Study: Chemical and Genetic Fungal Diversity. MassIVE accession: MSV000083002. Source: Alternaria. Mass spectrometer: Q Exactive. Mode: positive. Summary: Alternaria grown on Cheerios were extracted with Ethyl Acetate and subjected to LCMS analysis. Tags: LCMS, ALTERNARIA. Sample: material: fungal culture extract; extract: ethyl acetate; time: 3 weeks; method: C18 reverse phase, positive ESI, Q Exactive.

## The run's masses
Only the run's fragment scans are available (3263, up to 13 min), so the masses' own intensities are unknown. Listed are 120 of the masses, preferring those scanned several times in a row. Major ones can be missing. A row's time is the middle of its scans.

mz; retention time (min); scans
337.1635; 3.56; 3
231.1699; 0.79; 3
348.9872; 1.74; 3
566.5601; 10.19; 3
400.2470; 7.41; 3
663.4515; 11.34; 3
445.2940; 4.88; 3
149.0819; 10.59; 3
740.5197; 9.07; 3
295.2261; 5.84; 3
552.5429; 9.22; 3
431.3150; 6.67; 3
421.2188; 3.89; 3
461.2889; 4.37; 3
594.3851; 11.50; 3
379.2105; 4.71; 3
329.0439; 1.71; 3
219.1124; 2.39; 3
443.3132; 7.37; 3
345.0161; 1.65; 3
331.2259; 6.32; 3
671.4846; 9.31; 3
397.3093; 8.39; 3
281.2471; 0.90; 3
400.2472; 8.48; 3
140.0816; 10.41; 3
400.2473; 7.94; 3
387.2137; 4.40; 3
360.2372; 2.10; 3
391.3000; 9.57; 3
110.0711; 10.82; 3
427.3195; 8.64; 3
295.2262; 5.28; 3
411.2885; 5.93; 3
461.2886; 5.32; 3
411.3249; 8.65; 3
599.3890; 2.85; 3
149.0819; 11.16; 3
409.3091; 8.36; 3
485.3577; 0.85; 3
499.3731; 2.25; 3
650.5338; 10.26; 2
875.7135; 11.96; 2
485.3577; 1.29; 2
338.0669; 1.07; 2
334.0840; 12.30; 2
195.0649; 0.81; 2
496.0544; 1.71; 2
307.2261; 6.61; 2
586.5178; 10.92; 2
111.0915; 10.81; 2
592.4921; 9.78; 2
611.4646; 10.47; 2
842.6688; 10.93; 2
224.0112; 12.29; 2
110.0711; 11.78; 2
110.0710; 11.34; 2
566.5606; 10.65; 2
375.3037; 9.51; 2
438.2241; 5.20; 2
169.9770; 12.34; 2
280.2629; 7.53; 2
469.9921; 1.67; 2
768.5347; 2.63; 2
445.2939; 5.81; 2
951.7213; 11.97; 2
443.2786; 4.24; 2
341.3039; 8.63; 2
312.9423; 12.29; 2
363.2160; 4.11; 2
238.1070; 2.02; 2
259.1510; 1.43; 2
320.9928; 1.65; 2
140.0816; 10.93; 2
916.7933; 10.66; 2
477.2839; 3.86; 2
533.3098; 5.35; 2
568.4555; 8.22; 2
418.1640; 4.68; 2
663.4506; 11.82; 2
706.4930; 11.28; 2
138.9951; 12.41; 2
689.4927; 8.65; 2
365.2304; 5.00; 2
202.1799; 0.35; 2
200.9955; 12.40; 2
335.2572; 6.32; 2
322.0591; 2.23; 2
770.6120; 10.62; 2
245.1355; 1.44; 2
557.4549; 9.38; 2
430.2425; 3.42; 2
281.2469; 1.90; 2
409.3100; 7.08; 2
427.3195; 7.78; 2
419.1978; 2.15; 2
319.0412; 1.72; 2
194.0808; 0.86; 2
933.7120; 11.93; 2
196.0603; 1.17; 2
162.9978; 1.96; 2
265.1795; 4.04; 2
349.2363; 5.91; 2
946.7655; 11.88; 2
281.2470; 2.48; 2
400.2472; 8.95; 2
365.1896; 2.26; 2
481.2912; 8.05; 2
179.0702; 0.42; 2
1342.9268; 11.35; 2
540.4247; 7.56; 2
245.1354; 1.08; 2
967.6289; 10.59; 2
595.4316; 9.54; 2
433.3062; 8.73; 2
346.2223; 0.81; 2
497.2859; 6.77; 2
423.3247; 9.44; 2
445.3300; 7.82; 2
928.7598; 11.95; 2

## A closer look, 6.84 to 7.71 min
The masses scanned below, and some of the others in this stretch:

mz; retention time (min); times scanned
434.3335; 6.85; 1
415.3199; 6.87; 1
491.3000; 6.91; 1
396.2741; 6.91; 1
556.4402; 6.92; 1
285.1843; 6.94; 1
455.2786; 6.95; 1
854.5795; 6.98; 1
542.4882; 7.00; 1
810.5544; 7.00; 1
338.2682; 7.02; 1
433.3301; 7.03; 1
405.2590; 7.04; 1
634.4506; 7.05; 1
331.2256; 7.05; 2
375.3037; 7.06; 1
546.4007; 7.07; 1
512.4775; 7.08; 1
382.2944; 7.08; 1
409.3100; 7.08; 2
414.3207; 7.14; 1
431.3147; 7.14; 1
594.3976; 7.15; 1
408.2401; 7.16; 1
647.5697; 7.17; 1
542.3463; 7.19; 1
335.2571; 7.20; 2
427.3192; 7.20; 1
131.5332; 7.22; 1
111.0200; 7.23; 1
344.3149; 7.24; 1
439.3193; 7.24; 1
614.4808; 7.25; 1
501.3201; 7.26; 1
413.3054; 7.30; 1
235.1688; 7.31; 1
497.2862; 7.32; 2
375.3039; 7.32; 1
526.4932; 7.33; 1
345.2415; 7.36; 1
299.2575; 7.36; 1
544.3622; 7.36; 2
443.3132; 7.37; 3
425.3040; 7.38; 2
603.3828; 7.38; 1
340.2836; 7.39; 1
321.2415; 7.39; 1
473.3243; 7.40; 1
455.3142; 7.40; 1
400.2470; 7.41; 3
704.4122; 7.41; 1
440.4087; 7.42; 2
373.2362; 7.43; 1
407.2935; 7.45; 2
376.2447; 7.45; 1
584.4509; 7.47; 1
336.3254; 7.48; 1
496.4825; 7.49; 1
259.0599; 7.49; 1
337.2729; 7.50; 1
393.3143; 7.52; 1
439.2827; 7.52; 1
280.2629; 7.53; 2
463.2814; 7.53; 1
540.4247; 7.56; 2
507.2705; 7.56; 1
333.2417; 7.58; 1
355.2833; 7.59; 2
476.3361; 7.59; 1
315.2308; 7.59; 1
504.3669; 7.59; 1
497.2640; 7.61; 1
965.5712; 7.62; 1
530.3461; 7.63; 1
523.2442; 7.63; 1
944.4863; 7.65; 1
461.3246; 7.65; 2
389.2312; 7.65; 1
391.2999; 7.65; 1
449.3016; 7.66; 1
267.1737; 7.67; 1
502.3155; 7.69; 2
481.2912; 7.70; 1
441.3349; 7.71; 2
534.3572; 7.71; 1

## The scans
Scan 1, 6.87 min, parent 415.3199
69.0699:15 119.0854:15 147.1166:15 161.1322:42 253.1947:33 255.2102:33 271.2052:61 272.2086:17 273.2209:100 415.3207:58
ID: Composition C27H43O3+; not identified further.
Annotated peaks: 415.3207 = precursor | 273.2209 = C19H29O+ | 271.2052 = C19H27O+ | 255.2102 = C19H27+ | 253.1947 = C19H25+ | 161.1322 = C12H17+ | 147.1166 = C11H15+ | 119.0854 = C9H11+ | 69.0699 = C5H9+

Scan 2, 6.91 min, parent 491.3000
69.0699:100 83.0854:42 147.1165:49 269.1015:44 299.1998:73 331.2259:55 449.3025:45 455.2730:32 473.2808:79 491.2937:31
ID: Composition C28H43O7+; not identified further.
Annotated peaks: 491.2937 = precursor | 331.2259 = C21H31O3+ | 299.1998 = C20H27O2+ | 269.1015 = C13H17O6+ | 147.1165 = C11H15+ | 83.0854 = C6H11+ | 69.0699 = C5H9+

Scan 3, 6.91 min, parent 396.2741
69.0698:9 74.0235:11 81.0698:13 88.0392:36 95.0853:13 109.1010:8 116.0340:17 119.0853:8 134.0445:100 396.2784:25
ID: Likely formula C22H37NO5 ([M+H]+, ion C22H38NO5+). Likely class: Carboxylic acids and derivatives.
Annotated peaks: 396.2784 = precursor | 134.0445 = C4H8NO4+ | 119.0853 = C9H11+ | 116.0340 = C4H6NO3+ | 109.1010 = C8H13+ | 95.0853 = C7H11+ | 88.0392 = C3H6NO2+ | 81.0698 = C6H9+ | 74.0235 = C2H4NO2+ | 69.0698 = C5H9+

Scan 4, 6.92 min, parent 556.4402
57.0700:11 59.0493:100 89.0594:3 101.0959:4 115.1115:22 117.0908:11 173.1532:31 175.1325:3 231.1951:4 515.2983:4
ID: Likely formula C28H58O9 ([M+NH4]+, ion C28H62NO9+).
Chance of each structure for C28H58O9 [M+NH4]+: CCCCOCC(C)OCC(C)OCC(C)OCC(C)OCC(C)OCC(C)OCC(C)OCC(C)O: 0.49 | CCCCOC(C)COC(C)COC(C)COC(C)COC(C)COC(C)COC(C)COC(C)CO: 0.08 | none of these: 0.43
Annotated peaks: 231.1951 = C13H27O3+ | 173.1532 = C10H21O2+ | 117.0908 = C6H13O2+ | 115.1115 = C7H15O+ | 59.0493 = C3H7O+ | 57.0700 = C4H9+

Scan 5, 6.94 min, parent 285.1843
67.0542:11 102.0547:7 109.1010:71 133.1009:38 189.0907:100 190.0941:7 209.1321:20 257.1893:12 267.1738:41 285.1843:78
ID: Composition C19H25O2+; not identified further.
Annotated peaks: 285.1843 = precursor | 267.1738 = C19H23O+ (H2O lost) | 257.1893 = C18H25O+ (CO lost) | 209.1321 = C16H17+ (C3H8O2 lost) | 189.0907 = C12H13O2+ (C7H12 lost) | 133.1009 = C10H13+ | 109.1010 = C8H13+ | 67.0542 = C5H7+

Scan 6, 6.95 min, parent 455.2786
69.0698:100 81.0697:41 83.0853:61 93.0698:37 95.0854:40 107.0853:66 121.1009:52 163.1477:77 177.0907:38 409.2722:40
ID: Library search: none. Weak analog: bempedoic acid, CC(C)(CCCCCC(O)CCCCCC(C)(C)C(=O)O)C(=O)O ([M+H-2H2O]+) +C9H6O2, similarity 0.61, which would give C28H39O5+. Formula candidates: C28H39O5+ 0.89. If C28H39O5+: assigned ions: 409.2722 C27H37O3+, 177.0907 C11H13O2+, 163.1477 C12H19+, 107.0853 C8H11+, 95.0854 C7H11+, 93.0698 C7H9+, 83.0853 C6H11+, 81.0697 C6H9+, 69.0698 C5H9+. Neutral losses: CH2O2 to 409.2722.

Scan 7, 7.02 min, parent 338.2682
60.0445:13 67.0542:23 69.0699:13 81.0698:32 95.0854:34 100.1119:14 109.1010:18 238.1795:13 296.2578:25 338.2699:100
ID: Composition C20H36NO3+; not identified further.
Annotated peaks: 338.2699 = precursor | 296.2578 = C18H34NO2+ (C2H2O lost) | 238.1795 = C14H24NO2+ | 109.1010 = C8H13+ | 100.1119 = C6H14N+ | 95.0854 = C7H11+ | 81.0698 = C6H9+ | 69.0699 = C5H9+ | 67.0542 = C5H7+ | 60.0445 = C2H6NO+

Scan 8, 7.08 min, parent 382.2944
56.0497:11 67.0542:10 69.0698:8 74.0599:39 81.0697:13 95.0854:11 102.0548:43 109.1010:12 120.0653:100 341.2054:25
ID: Composition C22H40NO4+; not identified further.
Annotated peaks: 120.0653 = C4H10NO3+ | 109.1010 = C8H13+ | 102.0548 = C4H8NO2+ | 95.0854 = C7H11+ | 81.0697 = C6H9+ | 74.0599 = C3H8NO+ | 69.0698 = C5H9+ | 67.0542 = C5H7+ | 56.0497 = C3H6N+

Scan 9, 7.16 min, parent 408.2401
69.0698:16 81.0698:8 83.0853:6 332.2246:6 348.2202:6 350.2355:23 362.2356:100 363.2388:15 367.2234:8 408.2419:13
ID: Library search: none. Formula candidates: C19H38NO6S+ 0.43; C22H35ClN3O2+ 0.27. Neutral losses: CH2O2 to 362.2356. Fragments with one fitting formula: 83.0853 C6H11+, 81.0698 C6H9+, 69.0698 C5H9+.

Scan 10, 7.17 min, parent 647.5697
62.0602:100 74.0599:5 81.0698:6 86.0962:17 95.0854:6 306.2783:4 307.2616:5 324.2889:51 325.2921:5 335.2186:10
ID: Composition C40H75N2O4+; not identified further.
Annotated peaks: 324.2889 = C20H38NO2+ | 307.2616 = C20H35O2+ | 306.2783 = C20H36NO+ | 95.0854 = C7H11+ | 86.0962 = C5H12N+ | 81.0698 = C6H9+ | 74.0599 = C3H8NO+ | 62.0602 = C2H8NO+

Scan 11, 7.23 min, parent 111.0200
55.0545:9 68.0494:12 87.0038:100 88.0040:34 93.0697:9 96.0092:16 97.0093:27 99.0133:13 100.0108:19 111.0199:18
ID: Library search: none. No formula scored well.

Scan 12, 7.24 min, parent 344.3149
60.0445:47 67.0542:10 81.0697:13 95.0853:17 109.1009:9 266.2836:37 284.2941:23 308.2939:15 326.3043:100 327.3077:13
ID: Lipid Cer 20:0;O2 (C20H41NO3, [M+H]+); chains and positions are not fixed.
Annotated peaks: 326.3043 = C20H40NO2+ (H2O lost) | 308.2939 = C20H38NO+ (2 H2O lost) | 284.2941 = C18H38NO+ (C2H4O2 lost) | 266.2836 = C18H36N+ (C2H6O3 lost) | 109.1009 = C8H13+ | 95.0853 = C7H11+ | 81.0697 = C6H9+ | 67.0542 = C5H7+ | 60.0445 = C2H6NO+

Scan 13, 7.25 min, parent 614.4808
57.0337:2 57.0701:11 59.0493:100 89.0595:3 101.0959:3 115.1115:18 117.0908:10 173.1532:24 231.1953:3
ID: Likely formula C31H64O10 ([M+NH4]+, ion C31H68NO10+).
Chance of each structure for C31H64O10 [M+NH4]+: CCCCOCC(C)OCC(C)OCC(C)OCC(C)OCC(C)OCC(C)OCC(C)OCC(C)OCC(C)O: 0.46 | CCCCOC(C)COC(C)COC(C)COC(C)COC(C)COC(C)COC(C)COC(C)COC(C)CO: 0.09 | none of these: 0.45
Annotated peaks: 173.1532 = C10H21O2+ | 117.0908 = C6H13O2+ | 115.1115 = C7H15O+ | 59.0493 = C3H7O+ | 57.0701 = C4H9+

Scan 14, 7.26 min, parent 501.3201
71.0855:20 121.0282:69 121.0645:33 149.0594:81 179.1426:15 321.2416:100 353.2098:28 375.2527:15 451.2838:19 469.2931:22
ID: Composition C30H45O6+; not identified further.
Annotated peaks: 469.2931 = C29H41O5+ (CH4O lost) | 451.2838 = C29H39O4+ | 375.2527 = C23H35O4+ | 353.2098 = C23H29O3+ | 321.2416 = C20H33O3+ | 179.1426 = C12H19O+ | 149.0594 = C9H9O2+ | 121.0645 = C8H9O+ | 121.0282 = C7H5O2+ | 71.0855 = C5H11+

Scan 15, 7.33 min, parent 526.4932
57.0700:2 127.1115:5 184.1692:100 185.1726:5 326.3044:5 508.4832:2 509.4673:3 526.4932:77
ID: Likely formula C31H63N3O3 ([M+H]+, ion C31H64N3O3+).
Chance of each structure for C31H63N3O3 [M+H]+: CCCCCCCC(=O)NCCCNCCCCNC(=O)CCCCCCCCCCCCCCCO (in silico): 0.06 | CCCCCCCCCCCCCC(O)CC(=O)NCCCCNCCCNC(=O)CCCCCCC (in silico): 0.04 | none of these: 0.90
Annotated peaks: 526.4932 = precursor | 326.3044 = C20H40NO2+ | 184.1692 = C11H22NO+ | 127.1115 = C8H15O+

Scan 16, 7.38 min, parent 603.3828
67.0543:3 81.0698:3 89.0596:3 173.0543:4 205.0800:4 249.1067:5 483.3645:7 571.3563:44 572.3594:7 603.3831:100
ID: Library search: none. No formula scored well. Neutral losses: CH4O to 571.3563. Fragments with one fitting formula: 89.0596 C4H9O2+, 81.0698 C6H9+, 67.0543 C5H7+.

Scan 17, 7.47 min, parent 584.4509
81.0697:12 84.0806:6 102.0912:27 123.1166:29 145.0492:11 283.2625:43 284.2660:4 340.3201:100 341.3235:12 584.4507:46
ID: Likely formula C33H61NO7 ([M+H]+, ion C33H62NO7+). Likely class: Fatty Acyls.
Chance of each structure for C33H61NO7 [M+H]+: CCCCCCCCCCCCCCCC(=O)OCCN1C(C)(C)CC(OC(=O)CCC(=O)OCCO)CC1(C)C (in silico): 0.19 | none of these: 0.81
Annotated peaks: 584.4507 = precursor | 340.3201 = C21H42NO2+ | 283.2625 = C18H35O2+ | 145.0492 = C6H9O4+ | 123.1166 = C9H15+ | 102.0912 = C5H12NO+ | 84.0806 = C5H10N+ | 81.0697 = C6H9+

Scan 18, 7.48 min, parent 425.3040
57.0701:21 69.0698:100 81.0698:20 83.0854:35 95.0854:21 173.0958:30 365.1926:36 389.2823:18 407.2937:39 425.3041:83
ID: Composition C28H41O3+; not identified further. Likely class: Steroids and steroid derivatives.
Annotated peaks: 425.3041 = precursor | 407.2937 = C28H39O2+ (H2O lost) | 389.2823 = C28H37O+ (2 H2O lost) | 173.0958 = C12H13O+ | 95.0854 = C7H11+ | 83.0854 = C6H11+ | 81.0698 = C6H9+ | 69.0698 = C5H9+ | 57.0701 = C4H9+

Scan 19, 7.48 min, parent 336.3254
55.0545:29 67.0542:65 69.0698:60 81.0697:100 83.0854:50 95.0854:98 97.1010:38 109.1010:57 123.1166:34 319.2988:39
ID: Composition C22H42NO+; not identified further.
Annotated peaks: 319.2988 = C22H39O+ (NH3 lost) | 123.1166 = C9H15+ | 109.1010 = C8H13+ | 97.1010 = C7H13+ | 95.0854 = C7H11+ | 83.0854 = C6H11+ | 81.0697 = C6H9+ | 69.0698 = C5H9+ | 67.0542 = C5H7+ | 55.0545 = C4H7+

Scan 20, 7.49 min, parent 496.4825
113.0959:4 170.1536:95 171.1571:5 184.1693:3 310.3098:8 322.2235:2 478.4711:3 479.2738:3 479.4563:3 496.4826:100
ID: Likely formula C30H61N3O2 ([M+H]+, ion C30H62N3O2+).
Chance of each structure for C30H61N3O2 [M+H]+: CCCCCCCCCCCCCCCC(=O)NCCCCNCCCNC(=O)CCCCCC (in silico): 0.11 | none of these: 0.89
Annotated peaks: 496.4826 = precursor | 310.3098 = C20H40NO+ | 170.1536 = C10H20NO+

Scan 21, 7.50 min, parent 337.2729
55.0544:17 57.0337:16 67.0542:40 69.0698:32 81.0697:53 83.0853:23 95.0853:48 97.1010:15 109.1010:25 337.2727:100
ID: Composition C21H37O3+; not identified further.
Annotated peaks: 337.2727 = precursor | 109.1010 = C8H13+ | 97.1010 = C7H13+ | 95.0853 = C7H11+ | 83.0853 = C6H11+ | 81.0697 = C6H9+ | 69.0698 = C5H9+ | 67.0542 = C5H7+ | 57.0337 = C3H5O+ | 55.0544 = C4H7+

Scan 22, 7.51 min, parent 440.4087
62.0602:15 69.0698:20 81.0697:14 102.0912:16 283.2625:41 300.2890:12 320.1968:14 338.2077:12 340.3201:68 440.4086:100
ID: Likely formula C27H53NO3 ([M+H]+, ion C27H54NO3+).
Chance of each structure for C27H53NO3 [M+H]+: CCCCCCCCCCCCCCCC(=O)OCCN1C(C)(C)CC(O)CC1(C)C (in silico): 0.20 | none of these: 0.80
Annotated peaks: 440.4086 = precursor | 340.3201 = C21H42NO2+ | 300.2890 = C18H38NO2+ | 283.2625 = C18H35O2+ | 102.0912 = C5H12NO+ | 81.0697 = C6H9+ | 69.0698 = C5H9+ | 62.0602 = C2H8NO+

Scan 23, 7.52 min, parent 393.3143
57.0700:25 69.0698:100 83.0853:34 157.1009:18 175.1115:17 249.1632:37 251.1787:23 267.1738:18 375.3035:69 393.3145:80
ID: Composition C28H41O+; not identified further. Likely class: Steroids and steroid derivatives.
Annotated peaks: 393.3145 = precursor | 375.3035 = C28H39+ (H2O lost) | 267.1738 = C19H23O+ | 251.1787 = C19H23+ | 249.1632 = C19H21+ | 175.1115 = C12H15O+ | 157.1009 = C12H13+ | 83.0853 = C6H11+ | 69.0698 = C5H9+ | 57.0700 = C4H9+

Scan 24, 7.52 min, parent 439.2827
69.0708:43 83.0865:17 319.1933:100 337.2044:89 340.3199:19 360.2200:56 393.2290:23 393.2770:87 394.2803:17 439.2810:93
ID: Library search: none. Formula candidates: C20H43N2O6S+ 0.10. Neutral losses: CH2O2 to 393.2770.

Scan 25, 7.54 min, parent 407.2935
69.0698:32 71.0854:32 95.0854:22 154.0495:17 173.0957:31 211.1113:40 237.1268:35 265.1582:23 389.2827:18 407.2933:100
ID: Composition C28H39O2+; not identified further. This ion alone may not settle the call.
Annotated peaks: 407.2933 = precursor | 389.2827 = C28H37O+ (H2O lost) | 265.1582 = C19H21O+ | 237.1268 = C17H17O+ | 211.1113 = C15H15O+ | 173.0957 = C12H13O+ | 95.0854 = C7H11+ | 71.0854 = C5H11+ | 69.0698 = C5H9+

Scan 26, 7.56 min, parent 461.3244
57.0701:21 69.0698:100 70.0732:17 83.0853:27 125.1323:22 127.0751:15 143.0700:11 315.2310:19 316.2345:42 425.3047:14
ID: Composition C28H45O5+; not identified further.
Annotated peaks: 425.3047 = C28H41O3+ (2 H2O lost) | 315.2310 = C21H31O2+ | 143.0700 = C7H11O3+ | 127.0751 = C7H11O2+ | 125.1323 = C9H17+ | 83.0853 = C6H11+ | 69.0698 = C5H9+ | 57.0701 = C4H9+

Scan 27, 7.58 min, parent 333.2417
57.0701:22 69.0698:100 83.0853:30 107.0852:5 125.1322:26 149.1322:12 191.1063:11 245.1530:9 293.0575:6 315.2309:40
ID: Composition C21H33O3+; not identified further.
Annotated peaks: 315.2309 = C21H31O2+ (H2O lost) | 245.1530 = C16H21O2+ (C5H12O lost) | 191.1063 = C12H15O2+ | 149.1322 = C11H17+ | 125.1322 = C9H17+ | 107.0852 = C8H11+ | 83.0853 = C6H11+ | 69.0698 = C5H9+ | 57.0701 = C4H9+

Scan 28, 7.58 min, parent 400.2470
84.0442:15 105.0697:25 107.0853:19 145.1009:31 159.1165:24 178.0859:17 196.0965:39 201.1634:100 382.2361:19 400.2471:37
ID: Tentative: Altersetin (C24H33NO4, [M+H]+), CC=CC=CC1C=CC2CC(C)CCC2C1(C)C(O)=C1C(=O)C(C(C)O)N=C1O, or a close isomer. Could also be CC=CC=CC1C=CC2CC(C)CCC2C1(C)C(=O)c1c(O)[nH]c(C(C)O)c1O.
Annotated peaks: 400.2471 = precursor | 382.2361 = C24H32NO3+ (H2O lost) | 201.1634 = C15H21+ | 196.0965 = C10H14NO3+ | 178.0859 = C10H12NO2+ | 159.1165 = C12H15+ | 145.1009 = C11H13+ | 107.0853 = C8H11+ | 105.0697 = C8H9+ | 84.0442 = C4H6NO+

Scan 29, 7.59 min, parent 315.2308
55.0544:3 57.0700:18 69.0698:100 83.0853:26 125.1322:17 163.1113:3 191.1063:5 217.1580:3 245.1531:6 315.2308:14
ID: Composition C21H31O2+; not identified further.
Annotated peaks: 315.2308 = precursor | 245.1531 = C16H21O2+ (C5H10 lost) | 191.1063 = C12H15O2+ | 125.1322 = C9H17+ | 83.0853 = C6H11+ | 69.0698 = C5H9+ | 57.0700 = C4H9+

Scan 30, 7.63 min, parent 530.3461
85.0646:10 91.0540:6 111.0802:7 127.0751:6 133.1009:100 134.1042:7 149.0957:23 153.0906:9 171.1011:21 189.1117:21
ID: Composition C31H48NO6+; not identified further.
Annotated peaks: 189.1117 = C9H17O4+ | 171.1011 = C9H15O3+ | 153.0906 = C9H13O2+ | 149.0957 = C10H13O+ | 133.1009 = C10H13+ | 127.0751 = C7H11O2+ | 111.0802 = C7H11O+ | 91.0540 = C7H7+ | 85.0646 = C5H9O+

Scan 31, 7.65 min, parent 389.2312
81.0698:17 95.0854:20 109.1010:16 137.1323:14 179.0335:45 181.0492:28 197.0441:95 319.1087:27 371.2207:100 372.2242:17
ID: Composition C23H33O5+; not identified further.
Annotated peaks: 371.2207 = C23H31O4+ (H2O lost) | 197.0441 = C9H9O5+ | 181.0492 = C9H9O4+ | 179.0335 = C9H7O4+ | 137.1323 = C10H17+ | 109.1010 = C8H13+ | 95.0854 = C7H11+ | 81.0698 = C6H9+

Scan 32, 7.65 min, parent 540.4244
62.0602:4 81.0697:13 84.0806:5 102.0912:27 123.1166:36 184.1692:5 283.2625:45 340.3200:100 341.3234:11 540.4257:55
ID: Likely formula C31H57NO6 ([M+H]+, ion C31H58NO6+).
Chance of each structure for C31H57NO6 [M+H]+: CCCCCCCCCCCCCCCC(=O)OCCN1C(C)(C)CC(OC(=O)CCC(=O)O)CC1(C)C (in silico): 0.23 | none of these: 0.77
Annotated peaks: 540.4257 = precursor | 340.3200 = C21H42NO2+ | 283.2625 = C18H35O2+ | 184.1692 = C11H22NO+ | 123.1166 = C9H15+ | 102.0912 = C5H12NO+ | 84.0806 = C5H10N+ | 81.0697 = C6H9+ | 62.0602 = C2H8NO+

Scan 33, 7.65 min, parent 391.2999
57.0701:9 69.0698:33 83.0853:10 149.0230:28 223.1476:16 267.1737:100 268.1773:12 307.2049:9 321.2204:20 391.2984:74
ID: Ion formula probably C28H39O+. This ion alone may not settle the call.
Annotated peaks: 391.2984 = precursor | 321.2204 = C23H29O+ (C5H10 lost) | 307.2049 = C22H27O+ (C6H12 lost) | 267.1737 = C19H23O+ | 223.1476 = C17H19+ | 83.0853 = C6H11+ | 69.0698 = C5H9+ | 57.0701 = C4H9+

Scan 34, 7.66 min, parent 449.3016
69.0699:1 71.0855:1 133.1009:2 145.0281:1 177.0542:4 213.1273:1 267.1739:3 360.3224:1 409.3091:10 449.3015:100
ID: Composition C28H42NaO3+; not identified further. This ion alone may not settle the call.
Annotated peaks: 449.3015 = precursor | 409.3091 = C28H41O2+ (HNaO lost) | 267.1739 = C19H23O+ | 213.1273 = C15H17O+ | 177.0542 = C10H9O3+ | 145.0281 = C9H5O2+ | 133.1009 = C10H13+ | 71.0855 = C5H11+ | 69.0699 = C5H9+

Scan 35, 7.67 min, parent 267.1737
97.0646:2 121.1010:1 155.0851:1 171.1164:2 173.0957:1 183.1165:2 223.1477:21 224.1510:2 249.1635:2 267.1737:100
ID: Composition C19H23O+; not identified further.
Annotated peaks: 267.1737 = precursor | 249.1635 = C19H21+ (H2O lost) | 223.1477 = C17H19+ (C2H4O lost) | 183.1165 = C14H15+ (C5H8O lost) | 173.0957 = C12H13O+ (C7H10 lost) | 171.1164 = C13H15+ (C6H8O lost) | 155.0851 = C12H11+ | 97.0646 = C6H9O+

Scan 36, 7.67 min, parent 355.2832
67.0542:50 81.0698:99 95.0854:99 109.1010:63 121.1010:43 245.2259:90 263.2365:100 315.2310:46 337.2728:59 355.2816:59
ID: Likely formula C21H38O4 ([M+H]+, ion C21H39O4+).
Annotated peaks: 355.2816 = precursor | 337.2728 = C21H37O3+ (H2O lost) | 263.2365 = C18H31O+ (C3H8O3 lost) | 245.2259 = C18H29+ | 109.1010 = C8H13+ | 95.0854 = C7H11+ | 81.0698 = C6H9+ | 67.0542 = C5H7+

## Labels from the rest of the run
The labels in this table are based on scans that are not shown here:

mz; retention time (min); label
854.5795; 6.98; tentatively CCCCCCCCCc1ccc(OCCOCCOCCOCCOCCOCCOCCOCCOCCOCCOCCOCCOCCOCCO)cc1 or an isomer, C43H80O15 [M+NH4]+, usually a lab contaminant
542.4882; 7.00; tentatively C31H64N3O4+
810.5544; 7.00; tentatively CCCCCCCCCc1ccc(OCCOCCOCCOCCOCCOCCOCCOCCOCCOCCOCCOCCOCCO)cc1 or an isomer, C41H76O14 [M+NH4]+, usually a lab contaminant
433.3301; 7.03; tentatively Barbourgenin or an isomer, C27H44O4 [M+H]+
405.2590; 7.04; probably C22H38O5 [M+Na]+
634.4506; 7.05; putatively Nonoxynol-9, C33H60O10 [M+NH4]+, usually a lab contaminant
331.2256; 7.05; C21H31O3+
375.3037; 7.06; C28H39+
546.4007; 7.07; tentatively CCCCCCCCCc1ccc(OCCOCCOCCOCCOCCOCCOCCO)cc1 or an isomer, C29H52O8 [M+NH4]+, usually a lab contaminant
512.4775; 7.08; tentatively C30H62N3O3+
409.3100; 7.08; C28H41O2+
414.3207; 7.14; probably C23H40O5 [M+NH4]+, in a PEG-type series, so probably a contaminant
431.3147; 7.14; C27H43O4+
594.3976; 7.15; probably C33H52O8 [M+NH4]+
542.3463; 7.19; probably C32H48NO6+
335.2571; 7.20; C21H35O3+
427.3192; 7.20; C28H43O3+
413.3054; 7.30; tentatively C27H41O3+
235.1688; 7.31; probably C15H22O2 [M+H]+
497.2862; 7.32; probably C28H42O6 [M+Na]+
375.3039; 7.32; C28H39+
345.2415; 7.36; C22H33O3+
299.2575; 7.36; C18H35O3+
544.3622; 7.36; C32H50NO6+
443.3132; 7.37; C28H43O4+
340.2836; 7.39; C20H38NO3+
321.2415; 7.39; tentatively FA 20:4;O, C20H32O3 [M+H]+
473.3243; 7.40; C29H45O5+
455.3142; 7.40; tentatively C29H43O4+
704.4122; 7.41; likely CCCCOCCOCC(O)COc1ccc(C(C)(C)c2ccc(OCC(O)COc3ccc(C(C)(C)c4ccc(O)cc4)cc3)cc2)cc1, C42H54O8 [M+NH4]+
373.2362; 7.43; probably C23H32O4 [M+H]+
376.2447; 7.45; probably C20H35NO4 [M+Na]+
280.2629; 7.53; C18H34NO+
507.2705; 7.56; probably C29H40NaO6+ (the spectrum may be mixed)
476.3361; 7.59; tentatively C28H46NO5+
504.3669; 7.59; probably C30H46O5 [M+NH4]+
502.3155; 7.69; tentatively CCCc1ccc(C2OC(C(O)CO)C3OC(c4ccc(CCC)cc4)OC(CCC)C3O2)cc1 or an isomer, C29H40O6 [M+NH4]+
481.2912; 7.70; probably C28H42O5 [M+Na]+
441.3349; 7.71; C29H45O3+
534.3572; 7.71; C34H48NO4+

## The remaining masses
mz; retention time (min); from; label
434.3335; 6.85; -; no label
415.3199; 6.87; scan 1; C27H43O3+
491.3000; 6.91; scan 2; C28H43O7+
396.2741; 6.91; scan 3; probably C22H37NO5 [M+H]+
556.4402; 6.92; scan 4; probably C28H58O9 [M+NH4]+
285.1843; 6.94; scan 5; C19H25O2+
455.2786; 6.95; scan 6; no label
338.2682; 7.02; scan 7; C20H36NO3+
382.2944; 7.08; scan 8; C22H40NO4+
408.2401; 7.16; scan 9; no label
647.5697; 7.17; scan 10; C40H75N2O4+
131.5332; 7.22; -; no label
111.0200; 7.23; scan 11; no label
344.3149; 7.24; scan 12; Cer 20:0;O2, C20H41NO3 [M+H]+
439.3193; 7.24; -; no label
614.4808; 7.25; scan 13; probably C31H64O10 [M+NH4]+
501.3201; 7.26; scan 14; C30H45O6+
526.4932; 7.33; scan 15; probably C31H63N3O3 [M+H]+
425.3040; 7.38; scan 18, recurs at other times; C28H41O3+ (perhaps background, or a peak's tail)
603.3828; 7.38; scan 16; no label
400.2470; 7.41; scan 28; tentatively Altersetin or an isomer, C24H33NO4 [M+H]+
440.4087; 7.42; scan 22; probably C27H53NO3 [M+H]+
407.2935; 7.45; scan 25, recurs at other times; probably C28H39O2+ (perhaps background, or a peak's tail)
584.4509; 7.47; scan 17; probably C33H61NO7 [M+H]+
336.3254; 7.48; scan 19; C22H42NO+
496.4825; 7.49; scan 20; probably C30H61N3O2 [M+H]+
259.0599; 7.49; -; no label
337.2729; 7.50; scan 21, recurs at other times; C21H37O3+ (perhaps background, or a peak's tail)
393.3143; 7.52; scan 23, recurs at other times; C28H41O+ (perhaps background, or a peak's tail)
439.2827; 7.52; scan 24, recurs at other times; no label (perhaps background, or a peak's tail)
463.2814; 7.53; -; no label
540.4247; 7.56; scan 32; probably C31H57NO6 [M+H]+
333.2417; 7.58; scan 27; C21H33O3+
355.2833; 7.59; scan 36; probably C21H38O4 [M+H]+
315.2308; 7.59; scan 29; C21H31O2+
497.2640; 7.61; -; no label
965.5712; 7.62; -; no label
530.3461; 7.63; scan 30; C31H48NO6+
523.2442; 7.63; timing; probably [M+K]+ of the molecule that gives 502.3155 (C29H40O6)
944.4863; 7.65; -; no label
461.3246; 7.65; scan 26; C28H45O5+
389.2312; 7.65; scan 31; C23H33O5+
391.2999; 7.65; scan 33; tentatively C28H39O+
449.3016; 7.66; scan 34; probably C28H42NaO3+
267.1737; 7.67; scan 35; C19H23O+

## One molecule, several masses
- At 7.69 min, 2 masses probably come from one molecule, tentatively CCCc1ccc(C2OC(C(O)CO)C3OC(c4ccc(CCC)cc4)OC(CCC)C3O2)cc1 or an isomer (C29H40O6): 502.3155 [M+NH4]+ and 523.2442 [M+K]+.